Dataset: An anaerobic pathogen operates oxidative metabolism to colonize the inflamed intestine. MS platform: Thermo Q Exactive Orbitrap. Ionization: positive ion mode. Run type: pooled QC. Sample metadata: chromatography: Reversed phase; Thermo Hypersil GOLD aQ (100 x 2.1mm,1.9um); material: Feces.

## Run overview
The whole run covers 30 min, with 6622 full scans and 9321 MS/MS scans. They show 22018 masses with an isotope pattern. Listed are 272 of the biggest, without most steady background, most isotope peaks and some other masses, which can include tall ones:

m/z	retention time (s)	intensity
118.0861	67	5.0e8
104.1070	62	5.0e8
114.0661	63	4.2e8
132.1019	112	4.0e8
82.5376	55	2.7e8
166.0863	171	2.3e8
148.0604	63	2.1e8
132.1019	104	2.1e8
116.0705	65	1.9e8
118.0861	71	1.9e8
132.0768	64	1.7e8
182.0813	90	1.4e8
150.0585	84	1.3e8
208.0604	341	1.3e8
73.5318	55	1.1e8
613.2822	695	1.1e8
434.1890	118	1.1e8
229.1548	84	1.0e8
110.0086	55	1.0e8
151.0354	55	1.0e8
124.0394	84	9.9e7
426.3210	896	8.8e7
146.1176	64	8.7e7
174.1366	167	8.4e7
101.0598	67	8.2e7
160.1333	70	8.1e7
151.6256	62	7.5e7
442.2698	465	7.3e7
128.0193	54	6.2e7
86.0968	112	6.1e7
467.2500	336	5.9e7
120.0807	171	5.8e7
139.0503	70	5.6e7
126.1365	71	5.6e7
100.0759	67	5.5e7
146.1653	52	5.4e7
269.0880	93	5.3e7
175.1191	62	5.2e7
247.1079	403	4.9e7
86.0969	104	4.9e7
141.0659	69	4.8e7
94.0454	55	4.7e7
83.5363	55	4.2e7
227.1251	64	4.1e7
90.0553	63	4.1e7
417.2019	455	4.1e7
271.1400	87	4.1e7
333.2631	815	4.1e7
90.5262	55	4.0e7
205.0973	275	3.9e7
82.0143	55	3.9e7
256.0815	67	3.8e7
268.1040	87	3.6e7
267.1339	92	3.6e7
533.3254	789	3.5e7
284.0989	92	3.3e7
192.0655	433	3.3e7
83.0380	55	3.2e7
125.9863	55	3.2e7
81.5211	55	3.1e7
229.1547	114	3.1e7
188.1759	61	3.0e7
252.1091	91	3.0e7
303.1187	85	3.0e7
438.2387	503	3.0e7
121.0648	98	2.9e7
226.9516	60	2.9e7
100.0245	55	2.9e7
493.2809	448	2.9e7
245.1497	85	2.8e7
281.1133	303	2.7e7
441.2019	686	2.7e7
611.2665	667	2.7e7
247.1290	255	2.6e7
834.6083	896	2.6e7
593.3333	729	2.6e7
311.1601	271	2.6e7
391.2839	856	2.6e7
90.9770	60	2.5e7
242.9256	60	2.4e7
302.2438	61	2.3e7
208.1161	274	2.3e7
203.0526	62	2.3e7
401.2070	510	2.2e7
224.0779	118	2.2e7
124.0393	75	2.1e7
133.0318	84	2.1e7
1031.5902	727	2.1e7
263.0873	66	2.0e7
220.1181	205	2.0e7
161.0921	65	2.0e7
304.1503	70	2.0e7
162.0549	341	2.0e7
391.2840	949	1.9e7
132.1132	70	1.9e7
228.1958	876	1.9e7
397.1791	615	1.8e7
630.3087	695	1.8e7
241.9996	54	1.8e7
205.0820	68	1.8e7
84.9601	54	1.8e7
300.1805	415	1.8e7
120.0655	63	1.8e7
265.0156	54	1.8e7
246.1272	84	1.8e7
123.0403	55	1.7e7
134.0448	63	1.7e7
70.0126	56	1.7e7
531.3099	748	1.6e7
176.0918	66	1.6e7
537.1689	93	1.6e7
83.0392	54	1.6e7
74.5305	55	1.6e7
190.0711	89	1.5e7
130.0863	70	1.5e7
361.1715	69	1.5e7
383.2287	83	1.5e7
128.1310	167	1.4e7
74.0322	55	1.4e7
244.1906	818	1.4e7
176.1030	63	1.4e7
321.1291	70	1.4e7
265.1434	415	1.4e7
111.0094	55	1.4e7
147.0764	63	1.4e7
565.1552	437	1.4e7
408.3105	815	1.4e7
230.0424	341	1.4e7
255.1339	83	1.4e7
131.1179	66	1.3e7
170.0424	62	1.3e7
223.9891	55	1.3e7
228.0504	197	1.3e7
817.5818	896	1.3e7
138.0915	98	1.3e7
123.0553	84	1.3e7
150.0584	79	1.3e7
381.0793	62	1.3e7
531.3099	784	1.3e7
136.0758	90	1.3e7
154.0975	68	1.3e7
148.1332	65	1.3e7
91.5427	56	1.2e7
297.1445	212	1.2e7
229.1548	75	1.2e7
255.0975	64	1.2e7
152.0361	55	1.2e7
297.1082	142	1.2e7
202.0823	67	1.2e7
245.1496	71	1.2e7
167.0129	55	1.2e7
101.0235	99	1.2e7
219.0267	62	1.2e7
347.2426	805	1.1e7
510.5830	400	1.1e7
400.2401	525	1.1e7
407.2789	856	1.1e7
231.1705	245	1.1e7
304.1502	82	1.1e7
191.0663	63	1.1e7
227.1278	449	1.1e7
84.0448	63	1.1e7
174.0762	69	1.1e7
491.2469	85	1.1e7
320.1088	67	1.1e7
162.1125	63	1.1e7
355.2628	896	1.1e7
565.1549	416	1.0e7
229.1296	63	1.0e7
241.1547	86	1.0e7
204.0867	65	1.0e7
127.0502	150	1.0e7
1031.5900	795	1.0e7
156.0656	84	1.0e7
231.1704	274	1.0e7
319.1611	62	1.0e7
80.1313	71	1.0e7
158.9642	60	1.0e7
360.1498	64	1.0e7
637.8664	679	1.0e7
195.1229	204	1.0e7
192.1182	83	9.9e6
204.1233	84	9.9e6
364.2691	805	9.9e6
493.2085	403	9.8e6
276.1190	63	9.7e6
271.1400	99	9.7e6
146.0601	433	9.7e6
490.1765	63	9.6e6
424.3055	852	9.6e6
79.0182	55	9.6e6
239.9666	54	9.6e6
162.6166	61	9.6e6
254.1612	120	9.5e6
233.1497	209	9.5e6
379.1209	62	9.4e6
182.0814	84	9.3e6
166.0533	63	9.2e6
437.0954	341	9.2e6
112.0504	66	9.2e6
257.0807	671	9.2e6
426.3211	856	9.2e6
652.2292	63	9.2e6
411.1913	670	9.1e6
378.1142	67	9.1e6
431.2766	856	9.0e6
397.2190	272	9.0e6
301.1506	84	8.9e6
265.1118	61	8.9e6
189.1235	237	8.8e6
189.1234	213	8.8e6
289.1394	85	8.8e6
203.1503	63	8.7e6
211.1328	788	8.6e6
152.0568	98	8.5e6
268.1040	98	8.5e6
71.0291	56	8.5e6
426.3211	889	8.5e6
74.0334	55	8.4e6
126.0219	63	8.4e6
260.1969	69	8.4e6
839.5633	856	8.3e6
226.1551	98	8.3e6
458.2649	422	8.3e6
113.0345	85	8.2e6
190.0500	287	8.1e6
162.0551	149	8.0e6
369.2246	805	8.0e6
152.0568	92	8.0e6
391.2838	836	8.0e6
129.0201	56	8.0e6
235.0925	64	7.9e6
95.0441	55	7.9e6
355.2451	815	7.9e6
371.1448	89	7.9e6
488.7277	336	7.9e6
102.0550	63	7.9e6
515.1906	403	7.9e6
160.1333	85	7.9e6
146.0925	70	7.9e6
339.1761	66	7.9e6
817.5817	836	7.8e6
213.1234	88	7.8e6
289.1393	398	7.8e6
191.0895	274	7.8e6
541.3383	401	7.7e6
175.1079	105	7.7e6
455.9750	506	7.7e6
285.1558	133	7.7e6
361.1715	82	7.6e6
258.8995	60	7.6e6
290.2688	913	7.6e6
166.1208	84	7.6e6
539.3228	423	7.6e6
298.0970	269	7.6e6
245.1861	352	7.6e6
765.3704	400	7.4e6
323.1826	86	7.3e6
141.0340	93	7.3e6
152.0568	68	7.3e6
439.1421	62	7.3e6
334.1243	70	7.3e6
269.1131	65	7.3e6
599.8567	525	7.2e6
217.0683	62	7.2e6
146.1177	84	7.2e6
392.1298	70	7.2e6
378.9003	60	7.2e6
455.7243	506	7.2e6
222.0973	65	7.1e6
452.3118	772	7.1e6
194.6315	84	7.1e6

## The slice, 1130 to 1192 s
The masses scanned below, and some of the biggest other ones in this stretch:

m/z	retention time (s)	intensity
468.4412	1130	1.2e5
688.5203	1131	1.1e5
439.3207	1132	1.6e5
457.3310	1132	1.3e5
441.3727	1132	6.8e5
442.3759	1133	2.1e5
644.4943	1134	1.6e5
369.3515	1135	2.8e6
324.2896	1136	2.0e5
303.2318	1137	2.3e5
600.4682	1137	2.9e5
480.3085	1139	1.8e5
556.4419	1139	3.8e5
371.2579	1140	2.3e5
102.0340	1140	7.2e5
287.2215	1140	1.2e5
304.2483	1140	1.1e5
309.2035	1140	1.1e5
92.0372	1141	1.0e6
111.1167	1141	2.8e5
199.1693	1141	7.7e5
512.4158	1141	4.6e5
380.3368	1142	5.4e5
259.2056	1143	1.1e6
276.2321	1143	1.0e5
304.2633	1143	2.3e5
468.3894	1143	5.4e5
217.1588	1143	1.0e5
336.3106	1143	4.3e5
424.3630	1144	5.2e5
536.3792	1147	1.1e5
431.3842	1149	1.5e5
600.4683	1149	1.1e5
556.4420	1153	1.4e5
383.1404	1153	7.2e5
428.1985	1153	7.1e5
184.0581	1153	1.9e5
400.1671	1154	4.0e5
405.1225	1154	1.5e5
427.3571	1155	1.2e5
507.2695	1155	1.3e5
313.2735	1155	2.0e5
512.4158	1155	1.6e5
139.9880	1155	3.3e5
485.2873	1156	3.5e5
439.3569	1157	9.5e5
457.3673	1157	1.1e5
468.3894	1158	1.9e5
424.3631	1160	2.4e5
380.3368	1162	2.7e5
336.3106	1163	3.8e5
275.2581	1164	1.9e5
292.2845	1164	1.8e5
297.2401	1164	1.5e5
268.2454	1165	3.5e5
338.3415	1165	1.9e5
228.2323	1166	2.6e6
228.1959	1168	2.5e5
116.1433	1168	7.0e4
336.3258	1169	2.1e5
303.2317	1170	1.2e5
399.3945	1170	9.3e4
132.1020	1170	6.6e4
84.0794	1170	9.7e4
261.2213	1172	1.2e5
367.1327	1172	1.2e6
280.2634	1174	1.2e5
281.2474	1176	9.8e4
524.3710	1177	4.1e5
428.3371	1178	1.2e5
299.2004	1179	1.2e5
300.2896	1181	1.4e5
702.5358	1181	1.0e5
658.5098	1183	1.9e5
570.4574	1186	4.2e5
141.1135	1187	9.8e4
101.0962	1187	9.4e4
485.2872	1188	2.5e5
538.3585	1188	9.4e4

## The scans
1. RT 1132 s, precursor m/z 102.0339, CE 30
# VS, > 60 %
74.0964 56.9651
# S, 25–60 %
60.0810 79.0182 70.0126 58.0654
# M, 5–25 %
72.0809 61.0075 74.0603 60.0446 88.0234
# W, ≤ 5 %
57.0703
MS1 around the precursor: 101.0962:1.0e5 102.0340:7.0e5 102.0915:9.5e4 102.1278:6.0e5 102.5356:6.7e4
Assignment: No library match. No formula scored well. The spectrum may be mixed.

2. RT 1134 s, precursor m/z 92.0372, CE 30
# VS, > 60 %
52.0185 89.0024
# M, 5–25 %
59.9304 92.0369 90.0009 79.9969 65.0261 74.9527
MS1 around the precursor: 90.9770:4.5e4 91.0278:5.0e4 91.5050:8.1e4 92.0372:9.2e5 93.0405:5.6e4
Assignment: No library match. No formula scored well. Neutral losses: HCN to 65.0261. By mass alone: 52.0185 C3H2N+.

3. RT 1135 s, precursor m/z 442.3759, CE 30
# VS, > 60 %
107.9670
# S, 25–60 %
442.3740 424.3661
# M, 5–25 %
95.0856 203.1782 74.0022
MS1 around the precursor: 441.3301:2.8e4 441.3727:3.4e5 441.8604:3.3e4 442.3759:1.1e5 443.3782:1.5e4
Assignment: Ion formula C30H49O2+; adduct and structure open. What was isolated is the M+1 isotope of that ion.

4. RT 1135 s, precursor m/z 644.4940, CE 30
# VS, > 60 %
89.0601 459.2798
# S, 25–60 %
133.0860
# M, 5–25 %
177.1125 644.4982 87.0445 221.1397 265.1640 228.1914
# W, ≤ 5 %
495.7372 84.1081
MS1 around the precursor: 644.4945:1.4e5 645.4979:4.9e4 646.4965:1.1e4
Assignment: Ion C32H70NO11+, likely [M+NH4]+ of C32H66O11; structure open. Confidence 0.89. Class: Organooxygen compounds.
Peaks: 644.4982: C32H70NO11+ (precursor) | 459.2798: C20H43O11+ | 265.1640: C12H25O6+ | 177.1125: C8H17O4+ | 133.0860: C6H13O3+ | 89.0601: C4H9O2+ | 87.0445: C4H7O2+
Structure candidates for C32H66O11 [M+NH4]+, most likely first: CCCCCCCCCCCCOCCOCCOCCOCCOCCOCCOCCOCCOCCOCCO: 0.37 | CC(C)CC(C)CC(CC(C)C)OCCOCCOCCOCCOCCOCCOCCOCCOCCOCCO: 0.06 | CCCCCCCCCCC(C)OCCOCCOCCOCCOCCOCCOCCOCCOCCOCCO (in silico): 0.04 | not listed: 0.53

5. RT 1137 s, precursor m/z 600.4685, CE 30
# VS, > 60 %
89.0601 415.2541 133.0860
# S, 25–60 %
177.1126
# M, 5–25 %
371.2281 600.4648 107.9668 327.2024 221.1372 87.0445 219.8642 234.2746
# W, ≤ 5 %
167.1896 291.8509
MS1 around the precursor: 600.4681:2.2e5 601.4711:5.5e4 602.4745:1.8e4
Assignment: Likely Polidocanol, CCCCCCCCCCCCOCCOCCOCCOCCOCCOCCOCCOCCOCCO or a close isomer (C30H62O10, [M+NH4]+). Confidence 0.72. Class: Organooxygen compounds.
Peaks: 600.4648: C30H66NO10+ (precursor) | 415.2541: C18H39O10+ | 371.2281: C16H35O9+ | 327.2024: C14H31O8+ | 177.1126: C8H17O4+ | 133.0860: C6H13O3+ | 89.0601: C4H9O2+ | 87.0445: C4H7O2+

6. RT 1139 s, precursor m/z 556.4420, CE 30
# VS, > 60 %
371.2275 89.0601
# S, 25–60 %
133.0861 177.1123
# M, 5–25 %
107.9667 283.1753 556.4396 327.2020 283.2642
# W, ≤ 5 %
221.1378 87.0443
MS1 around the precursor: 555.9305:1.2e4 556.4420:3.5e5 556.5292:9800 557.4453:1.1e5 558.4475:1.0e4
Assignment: Likely Octaethylene glycol monododecyl ether, CCCCCCCCCCCCOCCOCCOCCOCCOCCOCCOCCOCCO or a close isomer (C28H58O9, [M+NH4]+). Confidence 0.74. Class: Organooxygen compounds.
Peaks: 556.4396: C28H62NO9+ (precursor) | 371.2275: C16H35O9+ | 327.2020: C14H31O8+ | 283.2642: C18H35O2+ | 283.1753: C12H27O7+ | 221.1378: C10H21O5+ | 177.1123: C8H17O4+ | 133.0861: C6H13O3+ | 89.0601: C4H9O2+ | 87.0443: C4H7O2+

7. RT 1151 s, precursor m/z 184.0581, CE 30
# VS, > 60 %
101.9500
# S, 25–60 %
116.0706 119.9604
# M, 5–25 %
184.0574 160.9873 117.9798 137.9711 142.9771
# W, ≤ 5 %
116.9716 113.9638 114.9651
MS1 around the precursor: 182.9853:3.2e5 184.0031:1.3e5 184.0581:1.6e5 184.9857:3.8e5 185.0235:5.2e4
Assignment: Reads as inorganic or metal-containing ion. Confidence 0.80.

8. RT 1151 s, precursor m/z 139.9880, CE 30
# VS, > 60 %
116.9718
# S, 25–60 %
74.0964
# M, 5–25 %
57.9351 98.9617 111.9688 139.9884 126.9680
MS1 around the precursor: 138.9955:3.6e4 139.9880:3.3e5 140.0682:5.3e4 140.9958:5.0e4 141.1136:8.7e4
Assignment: Reads as inorganic or metal-containing ion. Confidence 0.80.

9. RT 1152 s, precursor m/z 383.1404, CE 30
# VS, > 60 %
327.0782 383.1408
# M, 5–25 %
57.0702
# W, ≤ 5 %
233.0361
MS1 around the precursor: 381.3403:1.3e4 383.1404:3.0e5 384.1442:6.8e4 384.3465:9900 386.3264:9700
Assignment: Tentatively (2-tert-butylphenyl) diphenyl phosphate, CC(C)(C)c1ccccc1OP(=O)(Oc1ccccc1)Oc1ccccc1 or a related isomer (C22H23O4P, [M+H]+). Confidence 0.51.
Peaks: 383.1408: C22H24O4P+ (precursor) | 327.0782: C18H16O4P+ loss of C4H8 | 233.0361: C12H10O3P+ | 57.0702: C4H9+
Structure candidates for C22H23O4P [M+H]+, most likely first: (2-tert-butylphenyl) diphenyl phosphate, CC(C)(C)c1ccccc1OP(=O)(Oc1ccccc1)Oc1ccccc1: 0.31 | (4-tert-butylphenyl) diphenyl phosphate, CC(C)(C)c1ccc(OP(=O)(Oc2ccccc2)Oc2ccccc2)cc1: 0.22 | not listed: 0.47

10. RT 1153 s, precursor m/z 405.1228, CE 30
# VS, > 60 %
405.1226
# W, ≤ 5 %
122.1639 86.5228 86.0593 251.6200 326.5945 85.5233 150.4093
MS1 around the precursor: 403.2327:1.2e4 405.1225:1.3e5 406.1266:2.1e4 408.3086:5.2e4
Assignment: Appears at about the same time as scan 9, and together they fit one molecule, C22H23O4P, as [M+H]+ there and [M+Na]+ here. The ion is then C22H23NaO4P+.

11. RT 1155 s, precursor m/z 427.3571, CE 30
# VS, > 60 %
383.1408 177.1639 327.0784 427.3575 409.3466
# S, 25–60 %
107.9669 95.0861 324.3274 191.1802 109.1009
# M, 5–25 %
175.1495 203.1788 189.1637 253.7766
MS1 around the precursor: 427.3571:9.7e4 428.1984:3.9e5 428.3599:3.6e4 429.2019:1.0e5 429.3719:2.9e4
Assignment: Best ion formula, uncertain: C29H47O2+.

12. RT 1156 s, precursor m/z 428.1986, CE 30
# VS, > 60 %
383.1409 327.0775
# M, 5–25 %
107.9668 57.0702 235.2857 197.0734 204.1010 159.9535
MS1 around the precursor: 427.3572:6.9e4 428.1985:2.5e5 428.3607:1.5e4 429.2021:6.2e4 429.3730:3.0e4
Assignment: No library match. No formula scored well. Neutral losses: C2H7N to 383.1409. By mass alone: 57.0702 C4H9+.

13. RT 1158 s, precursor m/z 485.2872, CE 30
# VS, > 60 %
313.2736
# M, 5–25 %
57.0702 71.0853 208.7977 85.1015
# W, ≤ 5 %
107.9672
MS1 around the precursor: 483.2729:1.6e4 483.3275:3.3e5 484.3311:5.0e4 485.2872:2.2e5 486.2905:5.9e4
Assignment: A weak lead: LPG 16:0, C22H45O9P, [M+H]+. Confidence 0.65.
Peaks: 313.2736: C19H37O3+ | 85.1015: C6H13+ | 71.0853: C5H11+ | 57.0702: C4H9+

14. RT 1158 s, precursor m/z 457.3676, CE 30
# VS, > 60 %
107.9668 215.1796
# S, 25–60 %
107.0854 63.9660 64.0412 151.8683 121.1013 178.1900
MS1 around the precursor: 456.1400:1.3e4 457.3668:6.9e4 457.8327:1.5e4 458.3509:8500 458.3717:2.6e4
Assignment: Best ion formula, uncertain: C30H49O3+. Much of the strong signal is not assigned to this ion.

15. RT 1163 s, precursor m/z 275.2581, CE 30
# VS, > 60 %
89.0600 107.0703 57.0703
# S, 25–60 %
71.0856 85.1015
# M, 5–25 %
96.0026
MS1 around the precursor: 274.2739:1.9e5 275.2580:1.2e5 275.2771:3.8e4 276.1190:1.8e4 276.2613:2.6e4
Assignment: Ion formula C16H35O3+; adduct and structure open. Confidence 1.00. Class: Organooxygen compounds.
Peaks: 107.0703: C4H11O3+ | 85.1015: C6H13+ | 71.0856: C5H11+ | 57.0703: C4H9+

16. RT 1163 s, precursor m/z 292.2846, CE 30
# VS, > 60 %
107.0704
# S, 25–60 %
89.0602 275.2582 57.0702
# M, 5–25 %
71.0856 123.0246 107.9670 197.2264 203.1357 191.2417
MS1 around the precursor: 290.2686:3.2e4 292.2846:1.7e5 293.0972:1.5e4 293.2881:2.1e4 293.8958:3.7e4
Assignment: Elutes with scan 15, and the two masses fit one molecule, C16H34O3, as [M+H]+ there and [M+NH4]+ here. Likely 2-(2-dodecoxyethoxy)ethanol, CCCCCCCCCCCCOCCOCCO or a close isomer (C16H34O3, [M+NH4]+). Confidence 0.72. Class: Organooxygen compounds.
Peaks: 275.2582: C16H35O3+ loss of NH3 | 197.2264: C14H29+ | 107.0704: C4H11O3+ | 71.0856: C5H11+ | 57.0702: C4H9+

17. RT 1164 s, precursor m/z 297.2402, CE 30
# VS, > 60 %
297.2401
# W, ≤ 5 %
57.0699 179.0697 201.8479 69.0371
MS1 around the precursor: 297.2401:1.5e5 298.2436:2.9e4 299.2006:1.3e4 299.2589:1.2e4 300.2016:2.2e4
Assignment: Comes out with scan 16, and the two masses fit one molecule, C16H34O3, as [M+NH4]+ there and [M+Na]+ here. That would make the ion C16H34NaO3+.

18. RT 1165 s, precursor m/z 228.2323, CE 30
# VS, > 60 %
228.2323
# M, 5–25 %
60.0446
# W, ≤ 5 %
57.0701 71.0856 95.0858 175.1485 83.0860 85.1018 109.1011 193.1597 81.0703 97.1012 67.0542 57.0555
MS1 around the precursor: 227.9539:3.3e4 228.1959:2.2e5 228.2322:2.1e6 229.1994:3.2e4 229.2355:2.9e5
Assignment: Ion formula C14H30NO+; adduct and structure open. Confidence 0.99.
Peaks: 228.2323: C14H30NO+ (precursor) | 109.1011: C8H13+ | 97.1012: C7H13+ | 95.0858: C7H11+ | 85.1018: C6H13+ | 83.0860: C6H11+ | 81.0703: C6H9+ | 71.0856: C5H11+ | 67.0542: C5H7+ | 60.0446: C2H6NO+ | 57.0701: C4H9+
Structure candidates for C14H29NO [M+H]+, most likely first: N-dodecylacetamide, CCCCCCCCCCCCNC(C)=O: 0.13 | not listed: 0.87

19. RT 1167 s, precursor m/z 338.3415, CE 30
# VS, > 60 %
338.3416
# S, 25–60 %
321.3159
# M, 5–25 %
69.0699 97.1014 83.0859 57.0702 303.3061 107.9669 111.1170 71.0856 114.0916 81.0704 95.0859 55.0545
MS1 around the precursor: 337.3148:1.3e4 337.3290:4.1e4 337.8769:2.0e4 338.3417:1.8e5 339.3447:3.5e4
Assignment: A weak lead: FA 22:1 amide, C22H43NO, [M+H]+. Confidence 0.56.
Peaks: 338.3416: C22H44NO+ (precursor) | 321.3159: C22H41O+ loss of NH3 | 114.0916: C6H12NO+ | 111.1170: C8H15+ | 97.1014: C7H13+ | 95.0859: C7H11+ | 83.0859: C6H11+ | 81.0704: C6H9+ | 71.0856: C5H11+ | 69.0699: C5H9+ | 57.0702: C4H9+ | 55.0545: C4H7+

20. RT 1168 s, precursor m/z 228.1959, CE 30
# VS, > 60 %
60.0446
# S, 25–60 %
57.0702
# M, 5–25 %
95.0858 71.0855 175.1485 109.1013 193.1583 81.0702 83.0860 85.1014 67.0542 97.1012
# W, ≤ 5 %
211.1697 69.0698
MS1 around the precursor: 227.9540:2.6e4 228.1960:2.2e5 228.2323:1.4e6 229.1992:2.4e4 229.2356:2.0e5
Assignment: Ion C13H26NO2+, likely [M+H]+ of C13H25NO2; structure open. Confidence 0.82. The spectrum may be mixed.
Peaks: 211.1697: C13H23O2+ loss of NH3 | 193.1583: C13H21O+ loss of H2O + NH3 | 175.1485: C13H19+ loss of 2 H2O + NH3 | 109.1013: C8H13+ | 97.1012: C7H13+ | 95.0858: C7H11+ | 85.1014: C6H13+ | 83.0860: C6H11+ | 81.0702: C6H9+ | 71.0855: C5H11+ | 69.0698: C5H9+ | 67.0542: C5H7+ | 60.0446: C2H6NO+ | 57.0702: C4H9+

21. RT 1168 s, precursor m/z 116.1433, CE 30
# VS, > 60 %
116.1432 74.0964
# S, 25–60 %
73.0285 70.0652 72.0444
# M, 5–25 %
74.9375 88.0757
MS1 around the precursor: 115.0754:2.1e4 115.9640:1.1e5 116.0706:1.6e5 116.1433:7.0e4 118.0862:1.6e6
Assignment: Best ion formula, uncertain: C7H18N+. The spectrum may be mixed.

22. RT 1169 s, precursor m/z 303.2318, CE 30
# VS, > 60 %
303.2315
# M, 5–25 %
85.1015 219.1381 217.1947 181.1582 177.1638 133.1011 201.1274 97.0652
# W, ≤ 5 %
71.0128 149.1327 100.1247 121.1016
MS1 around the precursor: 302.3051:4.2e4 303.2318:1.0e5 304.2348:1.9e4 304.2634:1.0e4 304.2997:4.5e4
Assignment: Ion formula C20H31O2+; adduct and structure open. Confidence 0.99.
Peaks: 303.2315: C20H31O2+ (precursor) | 219.1381: C14H19O2+ loss of C6H12 | 217.1947: C16H25+ loss of C4H6O2 | 201.1274: C14H17O+ | 181.1582: C12H21O+ | 177.1638: C13H21+ | 149.1327: C11H17+ | 133.1011: C10H13+ | 121.1016: C9H13+ | 97.0652: C6H9O+ | 85.1015: C6H13+ | 71.0128: C3H3O2+

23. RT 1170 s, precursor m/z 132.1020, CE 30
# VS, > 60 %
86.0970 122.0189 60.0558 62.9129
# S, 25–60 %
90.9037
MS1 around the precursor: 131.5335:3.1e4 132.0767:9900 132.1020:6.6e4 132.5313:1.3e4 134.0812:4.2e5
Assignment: Ion C6H14NO2+, likely [M+H]+ of C6H13NO2; structure open. Much of the strong signal is not assigned to this ion. The spectrum may be mixed.

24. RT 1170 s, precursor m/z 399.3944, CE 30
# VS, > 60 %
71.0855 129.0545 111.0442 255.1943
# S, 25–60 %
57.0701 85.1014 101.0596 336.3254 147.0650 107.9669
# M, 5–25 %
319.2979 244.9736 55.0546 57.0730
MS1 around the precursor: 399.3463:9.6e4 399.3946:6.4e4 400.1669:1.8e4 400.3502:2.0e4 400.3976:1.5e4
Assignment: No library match. No formula scored well. By mass alone: 147.0650 C6H11O4+, 129.0545 C6H9O3+, 111.0442 C6H7O2+, 101.0596 C5H9O2+, 85.1014 C6H13+, 71.0855 C5H11+, 57.0701 C4H9+, 55.0546 C4H7+. The spectrum may be mixed.

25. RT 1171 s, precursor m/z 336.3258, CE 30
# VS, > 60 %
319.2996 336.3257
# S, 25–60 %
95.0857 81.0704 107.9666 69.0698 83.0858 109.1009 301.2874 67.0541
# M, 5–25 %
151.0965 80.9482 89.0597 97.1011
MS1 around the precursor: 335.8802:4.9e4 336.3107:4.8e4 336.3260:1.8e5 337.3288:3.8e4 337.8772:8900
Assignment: Ion formula C22H42NO+; adduct and structure open. Confidence 0.99.
Peaks: 336.3257: C22H42NO+ (precursor) | 319.2996: C22H39O+ loss of NH3 | 109.1009: C8H13+ | 97.1011: C7H13+ | 95.0857: C7H11+ | 83.0858: C6H11+ | 81.0704: C6H9+ | 69.0698: C5H9+ | 67.0541: C5H7+

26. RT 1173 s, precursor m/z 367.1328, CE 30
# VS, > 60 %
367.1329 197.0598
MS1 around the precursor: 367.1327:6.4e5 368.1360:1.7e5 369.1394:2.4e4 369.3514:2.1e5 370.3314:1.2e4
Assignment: Ion C25H19O3+, likely [M+H]+ of C25H18O3; structure open. Confidence 0.98. Class: Benzene and substituted derivatives.
Peaks: 367.1329: C25H19O3+ (precursor) | 197.0598: C13H9O2+
Structure candidates for C25H18O3 [M+H]+, most likely first: bis(4-phenoxyphenyl)methanone, O=C(c1ccc(Oc2ccccc2)cc1)c1ccc(Oc2ccccc2)cc1: 0.46 | bis[4-(4-hydroxyphenyl)phenyl]methanone, O=C(c1ccc(-c2ccc(O)cc2)cc1)c1ccc(-c2ccc(O)cc2)cc1: 0.03 | not listed: 0.51

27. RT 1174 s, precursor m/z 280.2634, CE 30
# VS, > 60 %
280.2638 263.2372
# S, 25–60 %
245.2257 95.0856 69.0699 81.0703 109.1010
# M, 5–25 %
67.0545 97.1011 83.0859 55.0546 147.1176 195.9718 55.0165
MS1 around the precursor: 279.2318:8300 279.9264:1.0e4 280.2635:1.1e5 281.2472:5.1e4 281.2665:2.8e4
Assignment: Ion formula C18H34NO+; adduct and structure open. Confidence 0.98.
Peaks: 280.2638: C18H34NO+ (precursor) | 263.2372: C18H31O+ loss of NH3 | 245.2257: C18H29+ loss of H2O + NH3 | 147.1176: C11H15+ | 109.1010: C8H13+ | 97.1011: C7H13+ | 95.0856: C7H11+ | 83.0859: C6H11+ | 81.0703: C6H9+ | 69.0699: C5H9+ | 67.0545: C5H7+ | 55.0546: C4H7+

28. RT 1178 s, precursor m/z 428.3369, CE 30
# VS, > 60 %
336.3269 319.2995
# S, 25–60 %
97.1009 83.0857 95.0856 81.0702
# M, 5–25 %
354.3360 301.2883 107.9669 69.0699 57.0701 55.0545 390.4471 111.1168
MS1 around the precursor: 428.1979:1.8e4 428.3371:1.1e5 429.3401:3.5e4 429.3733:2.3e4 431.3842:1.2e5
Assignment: Ion formula C24H46NO5+; adduct and structure open. Confidence 0.93.
Peaks: 354.3360: C22H44NO2+ loss of C2H2O3 | 336.3269: C22H42NO+ loss of C2H4O4 | 319.2995: C22H39O+ | 301.2883: C22H37+ | 111.1168: C8H15+ | 97.1009: C7H13+ | 95.0856: C7H11+ | 83.0857: C6H11+ | 81.0702: C6H9+ | 69.0699: C5H9+ | 57.0701: C4H9+ | 55.0545: C4H7+

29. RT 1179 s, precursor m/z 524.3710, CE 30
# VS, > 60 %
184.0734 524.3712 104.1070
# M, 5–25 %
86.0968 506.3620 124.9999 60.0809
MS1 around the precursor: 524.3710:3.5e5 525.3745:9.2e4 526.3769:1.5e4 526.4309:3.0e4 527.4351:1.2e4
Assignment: Fragments are those of a lysophosphatidylcholine. Mass fits LPC 18:0, C26H54NO7P, as [M+H]+. Branching and the place of the chain on the backbone are not determined.
Peaks: 524.3712: C26H55NO7P+ (precursor) | 506.3620: C26H53NO6P+ loss of H2O | 184.0734: C5H15NO4P+ | 124.9999: C2H6O4P+ | 104.1070: C5H14NO+ | 86.0968: C5H12N+ | 60.0809: C3H10N+

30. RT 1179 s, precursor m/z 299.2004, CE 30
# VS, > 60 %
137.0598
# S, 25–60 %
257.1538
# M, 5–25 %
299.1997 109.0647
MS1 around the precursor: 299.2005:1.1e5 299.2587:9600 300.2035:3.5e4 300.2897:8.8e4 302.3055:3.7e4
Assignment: Ion formula C20H27O2+; adduct and structure open. Confidence 0.98.
Peaks: 299.1997: C20H27O2+ (precursor) | 257.1538: C17H21O2+ loss of C3H6 | 137.0598: C8H9O2+ | 109.0647: C7H9O+

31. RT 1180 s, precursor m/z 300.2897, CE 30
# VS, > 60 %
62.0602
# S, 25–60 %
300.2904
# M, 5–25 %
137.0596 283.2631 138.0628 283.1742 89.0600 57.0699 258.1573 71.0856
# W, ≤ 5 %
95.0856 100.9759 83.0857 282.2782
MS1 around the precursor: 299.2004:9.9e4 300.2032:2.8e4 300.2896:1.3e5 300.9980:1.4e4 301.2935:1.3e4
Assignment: Level 3: NAE 16:0 | C18H37NO2 | [M+H]+.
Peaks: 300.2904: C18H38NO2+ (precursor) | 283.2631: C18H35O2+ loss of NH3 | 95.0856: C7H11+ | 83.0857: C6H11+ | 71.0856: C5H11+ | 62.0602: C2H8NO+ | 57.0699: C4H9+

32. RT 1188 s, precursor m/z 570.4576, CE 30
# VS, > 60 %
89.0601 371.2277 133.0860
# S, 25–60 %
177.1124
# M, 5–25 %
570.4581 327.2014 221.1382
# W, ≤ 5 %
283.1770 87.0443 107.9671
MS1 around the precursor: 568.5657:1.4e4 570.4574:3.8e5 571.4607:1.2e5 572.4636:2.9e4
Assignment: Ion C29H64NO9+, likely [M+NH4]+ of C29H60O9; structure open. Confidence 0.95. Class: Organooxygen compounds.
Peaks: 570.4581: C29H64NO9+ (precursor) | 371.2277: C16H35O9+ | 327.2014: C14H31O8+ | 221.1382: C10H21O5+ | 177.1124: C8H17O4+ | 133.0860: C6H13O3+ | 89.0601: C4H9O2+ | 87.0443: C4H7O2+
Structure candidates for C29H60O9 [M+NH4]+, most likely first: CCCCCCCCCCCC(C)OCCOCCOCCOCCOCCOCCOCCOCCO: 0.26 | CCCCCCCCCCCCCOCCOCCOCCOCCOCCOCCOCCOCCO: 0.14 | CCCCCCCCCCC(CC)OCCOCCOCCOCCOCCOCCOCCOCCO (in silico): 0.04 | CCCCCCC(CCCCCC)OCCOCCOCCOCCOCCOCCOCCOCCO (in silico): 0.03 | not listed: 0.53

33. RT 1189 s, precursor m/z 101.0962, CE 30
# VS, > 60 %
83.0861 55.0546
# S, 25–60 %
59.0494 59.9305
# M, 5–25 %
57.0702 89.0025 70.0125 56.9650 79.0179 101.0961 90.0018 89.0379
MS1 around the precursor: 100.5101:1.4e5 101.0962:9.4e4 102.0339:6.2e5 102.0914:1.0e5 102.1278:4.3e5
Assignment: Ion C6H13O+, likely [M+H]+ of C6H12O; structure open. Confidence 0.90. The spectrum may be mixed.
Peaks: 101.0961: C6H13O+ (precursor) | 83.0861: C6H11+ loss of H2O | 59.0494: C3H7O+ loss of C3H6 | 57.0702: C4H9+ loss of C2H4O | 55.0546: C4H7+ loss of C2H6O
Structure candidates for C6H12O [M+H]+, most likely first: Methyl isobutyl ketone, CC(=O)CC(C)C: 0.34 | 3-Hexen-1-ol, CCC=CCCO: 0.03 | Ethyl isopropyl ketone, CCC(=O)C(C)C: 0.03 | not listed: 0.60

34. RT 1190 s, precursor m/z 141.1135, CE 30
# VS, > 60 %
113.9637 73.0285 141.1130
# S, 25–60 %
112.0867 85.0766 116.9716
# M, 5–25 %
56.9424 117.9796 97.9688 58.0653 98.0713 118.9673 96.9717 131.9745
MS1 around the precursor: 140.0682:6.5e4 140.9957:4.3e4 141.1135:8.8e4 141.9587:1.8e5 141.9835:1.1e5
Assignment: Ion formula C6H13N4+; adduct and structure open. Much of the strong signal is not assigned to this ion. The spectrum may be mixed.

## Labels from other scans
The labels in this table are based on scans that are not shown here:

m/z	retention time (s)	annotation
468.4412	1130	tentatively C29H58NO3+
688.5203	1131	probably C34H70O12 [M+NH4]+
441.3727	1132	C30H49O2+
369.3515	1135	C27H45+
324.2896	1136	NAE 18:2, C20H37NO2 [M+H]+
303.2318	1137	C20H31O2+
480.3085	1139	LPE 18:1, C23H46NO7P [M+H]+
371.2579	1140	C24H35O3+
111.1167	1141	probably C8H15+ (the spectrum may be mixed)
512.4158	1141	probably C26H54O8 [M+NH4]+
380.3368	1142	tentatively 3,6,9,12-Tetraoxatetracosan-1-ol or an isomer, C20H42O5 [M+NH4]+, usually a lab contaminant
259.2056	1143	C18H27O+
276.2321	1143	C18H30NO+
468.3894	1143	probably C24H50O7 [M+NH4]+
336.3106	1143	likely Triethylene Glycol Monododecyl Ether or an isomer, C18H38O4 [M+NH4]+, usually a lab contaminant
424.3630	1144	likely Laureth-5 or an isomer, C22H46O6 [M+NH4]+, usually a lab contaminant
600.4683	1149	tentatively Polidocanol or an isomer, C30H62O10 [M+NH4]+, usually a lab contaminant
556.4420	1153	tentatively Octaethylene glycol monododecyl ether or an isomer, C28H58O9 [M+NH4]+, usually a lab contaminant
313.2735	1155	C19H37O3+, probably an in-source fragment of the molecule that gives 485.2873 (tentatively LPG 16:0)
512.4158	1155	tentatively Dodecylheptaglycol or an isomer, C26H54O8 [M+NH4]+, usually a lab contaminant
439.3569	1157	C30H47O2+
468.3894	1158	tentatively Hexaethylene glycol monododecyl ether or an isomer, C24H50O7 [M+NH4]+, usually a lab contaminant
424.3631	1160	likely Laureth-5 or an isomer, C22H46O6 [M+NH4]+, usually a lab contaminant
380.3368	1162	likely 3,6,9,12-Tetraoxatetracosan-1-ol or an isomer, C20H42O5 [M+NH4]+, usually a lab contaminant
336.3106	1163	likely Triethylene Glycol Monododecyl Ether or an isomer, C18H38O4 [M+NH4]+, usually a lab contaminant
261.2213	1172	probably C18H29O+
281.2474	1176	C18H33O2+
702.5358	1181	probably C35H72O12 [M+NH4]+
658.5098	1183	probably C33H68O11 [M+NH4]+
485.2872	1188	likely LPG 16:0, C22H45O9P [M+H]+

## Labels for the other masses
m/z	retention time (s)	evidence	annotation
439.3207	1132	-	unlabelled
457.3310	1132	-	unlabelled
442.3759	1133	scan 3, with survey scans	probably an isotope peak of 441.3727
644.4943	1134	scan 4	probably C32H66O11 [M+NH4]+
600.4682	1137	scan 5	likely Polidocanol or an isomer, C30H62O10 [M+NH4]+, usually a lab contaminant
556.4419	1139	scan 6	likely Octaethylene glycol monododecyl ether or an isomer, C28H58O9 [M+NH4]+, usually a lab contaminant
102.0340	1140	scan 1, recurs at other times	unlabelled (perhaps background, or a peak's tail)
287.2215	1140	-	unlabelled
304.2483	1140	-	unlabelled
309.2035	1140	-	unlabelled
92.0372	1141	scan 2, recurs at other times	unlabelled (perhaps background, or a peak's tail)
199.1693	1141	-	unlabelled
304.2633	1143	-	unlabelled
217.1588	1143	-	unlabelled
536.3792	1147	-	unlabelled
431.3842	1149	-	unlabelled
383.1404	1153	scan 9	tentatively (2-tert-butylphenyl) diphenyl phosphate or an isomer, C22H23O4P [M+H]+, usually a lab contaminant
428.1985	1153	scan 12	unlabelled
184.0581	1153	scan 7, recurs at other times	probably an inorganic or metal-containing ion (perhaps background, or a peak's tail)
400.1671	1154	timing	probably [M+NH4]+ of the molecule that gives 383.1404 (tentatively (2-tert-butylphenyl) diphenyl phosphate or an isomer), usually a lab contaminant
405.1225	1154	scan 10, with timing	probably [M+Na]+ of the molecule that gives 383.1404 (tentatively (2-tert-butylphenyl) diphenyl phosphate or an isomer), usually a lab contaminant
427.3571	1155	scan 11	tentatively C29H47O2+
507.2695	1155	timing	probably [M+Na]+ of the molecule that gives 485.2873 (tentatively LPG 16:0)
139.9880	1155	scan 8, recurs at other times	probably an inorganic or metal-containing ion (perhaps background, or a peak's tail)
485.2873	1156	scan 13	tentatively LPG 16:0, C22H45O9P [M+H]+
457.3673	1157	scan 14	tentatively C30H49O3+ (the spectrum may be mixed)
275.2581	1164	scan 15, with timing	probably [M+H]+ of the molecule that gives 292.2845 (likely 2-(2-dodecoxyethoxy)ethanol or an isomer), usually a lab contaminant
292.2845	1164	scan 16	likely 2-(2-dodecoxyethoxy)ethanol or an isomer, C16H34O3 [M+NH4]+, usually a lab contaminant
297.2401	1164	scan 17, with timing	probably [M+Na]+ of the molecule that gives 292.2845 (likely 2-(2-dodecoxyethoxy)ethanol or an isomer), usually a lab contaminant
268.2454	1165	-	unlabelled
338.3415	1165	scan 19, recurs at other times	tentatively FA 22:1 amide, C22H43NO [M+H]+, usually a lab contaminant (perhaps background, or a peak's tail)
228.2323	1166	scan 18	C14H30NO+
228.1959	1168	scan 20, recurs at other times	probably C13H25NO2 [M+H]+ (the spectrum may be mixed) (perhaps background, or a peak's tail)
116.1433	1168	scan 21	tentatively C7H18N+ (the spectrum may be mixed)
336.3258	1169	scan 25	C22H42NO+
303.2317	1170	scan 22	C20H31O2+
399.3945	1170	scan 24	unlabelled
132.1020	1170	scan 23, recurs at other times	probably C6H13NO2 [M+H]+ (the spectrum may be mixed) (perhaps background, or a peak's tail)
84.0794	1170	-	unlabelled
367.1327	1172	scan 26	probably C25H18O3 [M+H]+
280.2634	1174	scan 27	C18H34NO+
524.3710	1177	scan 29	LPC 18:0, C26H54NO7P [M+H]+
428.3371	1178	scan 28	C24H46NO5+
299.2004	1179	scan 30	C20H27O2+
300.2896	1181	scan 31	NAE 16:0, C18H37NO2 [M+H]+
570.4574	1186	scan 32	probably C29H60O9 [M+NH4]+
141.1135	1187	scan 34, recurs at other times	probably C6H13N4+ (the spectrum may be mixed) (perhaps background, or a peak's tail)
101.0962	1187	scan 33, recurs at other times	probably C6H12O [M+H]+ (the spectrum may be mixed) (perhaps background, or a peak's tail)
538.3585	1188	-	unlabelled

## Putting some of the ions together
- At 1153 s, 3 masses probably come from one molecule, tentatively (2-tert-butylphenyl) diphenyl phosphate or an isomer (C22H23O4P), usually a lab contaminant: 383.1404 [M+H]+, 405.1225 [M+Na]+ and 400.1671 [M+NH4]+.
- At 1156 s, 3 masses probably come from one molecule, tentatively LPG 16:0 (C22H45O9P): 485.2873 [M+H]+, 507.2695 [M+Na]+ and 313.2735 fragment.
- At 1164 s, 3 masses probably come from one molecule, likely 2-(2-dodecoxyethoxy)ethanol or an isomer (C16H34O3), usually a lab contaminant: 292.2845 [M+NH4]+, 275.2581 [M+H]+ and 297.2401 [M+Na]+.